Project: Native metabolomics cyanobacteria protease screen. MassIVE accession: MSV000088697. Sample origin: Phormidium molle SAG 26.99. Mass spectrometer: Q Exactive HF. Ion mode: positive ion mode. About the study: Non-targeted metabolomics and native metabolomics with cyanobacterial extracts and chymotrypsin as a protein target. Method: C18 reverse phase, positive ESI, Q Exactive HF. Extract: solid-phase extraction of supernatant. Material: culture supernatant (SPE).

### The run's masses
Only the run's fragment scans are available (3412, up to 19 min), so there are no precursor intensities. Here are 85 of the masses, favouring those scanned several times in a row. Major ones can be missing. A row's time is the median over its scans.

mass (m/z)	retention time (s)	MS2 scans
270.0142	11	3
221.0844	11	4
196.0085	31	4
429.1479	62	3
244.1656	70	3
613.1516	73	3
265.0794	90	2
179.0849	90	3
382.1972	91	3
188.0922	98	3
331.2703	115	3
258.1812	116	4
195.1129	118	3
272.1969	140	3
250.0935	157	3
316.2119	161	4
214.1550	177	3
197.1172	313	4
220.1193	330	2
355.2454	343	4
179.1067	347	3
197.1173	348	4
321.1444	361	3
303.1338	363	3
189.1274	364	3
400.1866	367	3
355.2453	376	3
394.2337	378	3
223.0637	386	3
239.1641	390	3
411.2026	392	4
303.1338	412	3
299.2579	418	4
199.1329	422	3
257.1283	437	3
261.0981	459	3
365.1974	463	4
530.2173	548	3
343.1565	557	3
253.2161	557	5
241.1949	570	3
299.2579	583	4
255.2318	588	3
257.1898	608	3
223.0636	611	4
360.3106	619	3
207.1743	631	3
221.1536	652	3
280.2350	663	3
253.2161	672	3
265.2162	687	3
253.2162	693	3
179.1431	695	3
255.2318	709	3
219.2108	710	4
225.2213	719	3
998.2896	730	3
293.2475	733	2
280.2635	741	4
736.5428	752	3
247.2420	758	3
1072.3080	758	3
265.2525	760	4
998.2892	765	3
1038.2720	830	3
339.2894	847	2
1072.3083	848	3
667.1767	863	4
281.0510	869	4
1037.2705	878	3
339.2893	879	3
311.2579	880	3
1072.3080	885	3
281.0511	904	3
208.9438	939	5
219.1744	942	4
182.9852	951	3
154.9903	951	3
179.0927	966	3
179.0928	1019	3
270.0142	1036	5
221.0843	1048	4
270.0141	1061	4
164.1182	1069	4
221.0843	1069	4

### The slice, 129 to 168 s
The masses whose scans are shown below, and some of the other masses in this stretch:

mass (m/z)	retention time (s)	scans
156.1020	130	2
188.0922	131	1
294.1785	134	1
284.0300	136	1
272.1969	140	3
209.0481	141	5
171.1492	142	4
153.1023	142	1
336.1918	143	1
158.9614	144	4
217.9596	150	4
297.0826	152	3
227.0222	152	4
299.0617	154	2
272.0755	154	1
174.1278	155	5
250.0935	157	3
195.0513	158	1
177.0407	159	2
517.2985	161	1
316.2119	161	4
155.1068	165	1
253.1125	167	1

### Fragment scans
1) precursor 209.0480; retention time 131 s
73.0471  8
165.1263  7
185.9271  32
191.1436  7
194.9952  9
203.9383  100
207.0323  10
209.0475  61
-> Reads as inorganic or metal-containing ion. Confidence 0.80.

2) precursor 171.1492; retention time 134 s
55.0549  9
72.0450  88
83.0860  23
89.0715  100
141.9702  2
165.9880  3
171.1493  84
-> Ion C9H19N2O+, likely [M+H]+ of C9H18N2O; structure open. Confidence 0.90.
Peak formulas, by exact mass: 55.0549 C4H7+ (loss of C5H12N2O) | 72.0450 C3H6NO+ (loss of C6H13N) | 83.0860 C6H11+ (loss of C3H8N2O) | 89.0715 C3H9N2O+ (loss of C6H10) | 171.1493 C9H19N2O+ precursor
Chance of each structure for C9H18N2O [M+H]+: 28% 3-Cyclohexyl-1,1-dimethylurea, CN(C)C(=O)NC1CCCCC1 | 72% none of these

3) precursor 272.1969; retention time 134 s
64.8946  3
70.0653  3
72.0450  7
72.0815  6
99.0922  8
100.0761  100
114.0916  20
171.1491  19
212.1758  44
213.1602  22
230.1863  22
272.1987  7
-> [M+H]+ of C13H25N3O3; best candidate, uncertain: N-[4-[3-acetamidopropyl(acetyl)amino]butyl]acetamide, CC(=O)NCCCCN(CCCNC(C)=O)C(C)=O. Confidence 0.56.
Peak formulas, by exact mass: 72.0450 C3H6NO+ | 72.0815 C4H10N+ | 99.0922 C5H11N2+ (loss of C8H15NO3) | 100.0761 C5H10NO+ (loss of C8H16N2O2) | 114.0916 C6H12NO+ (loss of C7H14N2O2) | 171.1491 C9H19N2O+ (loss of C4H7NO2) | 212.1758 C11H22N3O+ (loss of C2H4O2) | 213.1602 C11H21N2O2+ (loss of C2H5NO) | 230.1863 C11H24N3O2+ (loss of C2H2O) | 272.1987 C13H26N3O3+ precursor
Chance of each structure for C13H25N3O3 [M+H]+: 56% N-[4-[3-acetamidopropyl(acetyl)amino]butyl]acetamide, CC(=O)NCCCCN(CCCNC(C)=O)C(C)=O | 44% none of these

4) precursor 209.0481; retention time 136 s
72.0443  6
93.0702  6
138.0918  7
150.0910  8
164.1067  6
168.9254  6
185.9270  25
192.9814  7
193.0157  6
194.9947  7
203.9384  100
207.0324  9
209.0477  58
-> Reads as inorganic or metal-containing ion. Confidence 0.80.

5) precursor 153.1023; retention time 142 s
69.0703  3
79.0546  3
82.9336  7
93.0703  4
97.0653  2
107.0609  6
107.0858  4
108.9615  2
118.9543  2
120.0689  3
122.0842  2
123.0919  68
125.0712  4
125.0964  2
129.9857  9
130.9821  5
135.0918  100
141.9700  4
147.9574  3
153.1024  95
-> The ion is C8H13N2O+. Confidence 1.00.
Peak formulas, by exact mass: 93.0703 C7H9+ (loss of CH4N2O) | 107.0609 C6H7N2+ (loss of C2H6O) | 123.0919 C7H11N2+ (loss of CH2O) | 135.0918 C8H11N2+ (loss of H2O) | 153.1024 C8H13N2O+ precursor

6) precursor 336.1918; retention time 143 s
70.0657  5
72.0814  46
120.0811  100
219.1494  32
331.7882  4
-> Ion C17H26N3O4+, likely [M+H]+ of C17H25N3O4; structure open. Confidence 0.99.
Peak formulas, by exact mass: 70.0657 C4H8N+ | 72.0814 C4H10N+ | 120.0811 C8H10N+ | 219.1494 C13H19N2O+ (loss of C4H7NO3)
Chance of each structure for C17H25N3O4 [M+H]+: 12% Phe-Val-Ala, CC(NC(=O)C(NC(=O)C(N)Cc1ccccc1)C(C)C)C(=O)O | 8% Val-Phe-Ala, CC(NC(=O)C(Cc1ccccc1)NC(=O)C(N)C(C)C)C(=O)O | 80% none of these

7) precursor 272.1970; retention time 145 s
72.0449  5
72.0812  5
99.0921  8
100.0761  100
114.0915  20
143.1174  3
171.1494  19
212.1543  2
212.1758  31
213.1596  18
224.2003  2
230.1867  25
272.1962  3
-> [M+H]+ of C13H25N3O3; best candidate, uncertain: N-[4-[3-acetamidopropyl(acetyl)amino]butyl]acetamide, CC(=O)NCCCCN(CCCNC(C)=O)C(C)=O. Confidence 0.55.
Peak formulas, by exact mass: 72.0449 C3H6NO+ | 72.0812 C4H10N+ | 99.0921 C5H11N2+ (loss of C8H15NO3) | 100.0761 C5H10NO+ (loss of C8H16N2O2) | 114.0915 C6H12NO+ (loss of C7H14N2O2) | 171.1494 C9H19N2O+ (loss of C4H7NO2) | 212.1758 C11H22N3O+ (loss of C2H4O2) | 213.1596 C11H21N2O2+ (loss of C2H5NO) | 230.1867 C11H24N3O2+ (loss of C2H2O) | 272.1962 C13H26N3O3+ precursor
Chance of each structure for C13H25N3O3 [M+H]+: 55% N-[4-[3-acetamidopropyl(acetyl)amino]butyl]acetamide, CC(=O)NCCCCN(CCCNC(C)=O)C(C)=O | 45% none of these

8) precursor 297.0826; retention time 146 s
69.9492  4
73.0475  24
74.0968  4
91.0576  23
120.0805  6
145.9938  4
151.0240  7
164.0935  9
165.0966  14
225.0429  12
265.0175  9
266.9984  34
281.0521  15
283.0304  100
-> Likely iron adduct ion: FeC10H25O4S+. Confidence 0.68.

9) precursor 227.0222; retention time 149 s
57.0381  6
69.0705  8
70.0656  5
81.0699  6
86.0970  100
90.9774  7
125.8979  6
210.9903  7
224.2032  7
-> Reads as inorganic or metal-containing ion. A better scan would help confirm this. Confidence 0.78.

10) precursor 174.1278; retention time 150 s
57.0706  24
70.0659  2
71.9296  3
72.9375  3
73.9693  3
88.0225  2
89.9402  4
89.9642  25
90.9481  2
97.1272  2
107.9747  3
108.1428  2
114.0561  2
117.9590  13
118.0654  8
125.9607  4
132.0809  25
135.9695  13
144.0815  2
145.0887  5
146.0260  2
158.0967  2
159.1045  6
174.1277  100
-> The ion is C12H16N+.

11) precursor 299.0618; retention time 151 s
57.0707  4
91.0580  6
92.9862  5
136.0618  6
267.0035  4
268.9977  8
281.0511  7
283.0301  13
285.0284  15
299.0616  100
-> Reads as metal adduct ion. Confidence 0.52.

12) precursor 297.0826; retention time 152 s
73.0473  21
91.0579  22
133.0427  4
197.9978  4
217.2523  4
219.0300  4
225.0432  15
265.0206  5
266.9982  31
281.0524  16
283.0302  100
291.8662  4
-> Likely iron adduct ion: FeC10H25O4S+. Confidence 0.68.

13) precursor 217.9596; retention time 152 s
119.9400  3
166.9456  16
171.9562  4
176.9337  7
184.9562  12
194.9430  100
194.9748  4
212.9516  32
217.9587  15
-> Reads as inorganic or metal-containing ion. Confidence 0.80.

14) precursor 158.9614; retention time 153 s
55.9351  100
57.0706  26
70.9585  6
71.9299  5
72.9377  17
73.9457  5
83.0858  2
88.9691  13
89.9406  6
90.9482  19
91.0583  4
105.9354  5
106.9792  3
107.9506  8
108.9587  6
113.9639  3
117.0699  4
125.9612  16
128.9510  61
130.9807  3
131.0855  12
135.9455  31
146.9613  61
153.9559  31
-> Reads as salt cluster ion. Confidence 0.80.

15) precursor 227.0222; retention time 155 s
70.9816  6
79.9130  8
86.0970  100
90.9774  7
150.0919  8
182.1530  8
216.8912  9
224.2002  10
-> Reads as inorganic or metal-containing ion. A better scan would help confirm this. Confidence 0.78.

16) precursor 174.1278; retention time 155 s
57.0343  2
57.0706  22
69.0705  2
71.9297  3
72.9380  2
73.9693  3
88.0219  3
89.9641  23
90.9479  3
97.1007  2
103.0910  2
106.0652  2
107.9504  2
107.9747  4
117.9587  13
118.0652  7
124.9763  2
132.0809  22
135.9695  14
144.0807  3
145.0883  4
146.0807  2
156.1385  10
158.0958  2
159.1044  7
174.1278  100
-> The ion is C12H16N+.

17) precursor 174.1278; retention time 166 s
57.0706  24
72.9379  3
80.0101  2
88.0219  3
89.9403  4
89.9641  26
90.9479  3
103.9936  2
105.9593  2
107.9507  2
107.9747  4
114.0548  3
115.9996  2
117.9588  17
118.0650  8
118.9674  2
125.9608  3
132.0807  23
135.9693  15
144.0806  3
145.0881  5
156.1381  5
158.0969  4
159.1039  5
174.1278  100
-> The ion is C12H16N+.

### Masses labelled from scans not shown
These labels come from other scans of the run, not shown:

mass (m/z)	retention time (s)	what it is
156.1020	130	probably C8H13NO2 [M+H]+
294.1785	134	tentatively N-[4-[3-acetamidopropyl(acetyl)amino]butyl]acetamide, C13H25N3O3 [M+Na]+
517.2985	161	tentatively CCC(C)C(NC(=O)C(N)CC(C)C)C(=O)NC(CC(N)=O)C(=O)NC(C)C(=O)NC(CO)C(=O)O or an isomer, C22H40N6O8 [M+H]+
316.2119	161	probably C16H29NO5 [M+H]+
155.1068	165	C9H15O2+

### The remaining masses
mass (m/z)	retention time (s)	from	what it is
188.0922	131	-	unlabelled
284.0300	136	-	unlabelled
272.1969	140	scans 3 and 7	tentatively N-[4-[3-acetamidopropyl(acetyl)amino]butyl]acetamide, C13H25N3O3 [M+H]+
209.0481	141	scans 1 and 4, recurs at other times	probably an inorganic or metal-containing ion (perhaps background, or a peak's tail)
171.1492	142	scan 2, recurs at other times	probably C9H18N2O [M+H]+ (perhaps background, or a peak's tail)
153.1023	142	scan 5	C8H13N2O+
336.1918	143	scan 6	probably C17H25N3O4 [M+H]+
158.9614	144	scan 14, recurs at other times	probably a salt cluster ion (perhaps background, or a peak's tail)
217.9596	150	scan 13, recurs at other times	probably an inorganic or metal-containing ion (perhaps background, or a peak's tail)
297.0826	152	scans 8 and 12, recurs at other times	probably an iron adduct ion (perhaps background, or a peak's tail)
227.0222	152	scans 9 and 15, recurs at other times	probably an inorganic or metal-containing ion (perhaps background, or a peak's tail)
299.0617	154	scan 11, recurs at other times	probably a metal adduct ion (perhaps background, or a peak's tail)
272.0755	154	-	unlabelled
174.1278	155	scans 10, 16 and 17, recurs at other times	probably C12H16N+ (perhaps background, or a peak's tail)
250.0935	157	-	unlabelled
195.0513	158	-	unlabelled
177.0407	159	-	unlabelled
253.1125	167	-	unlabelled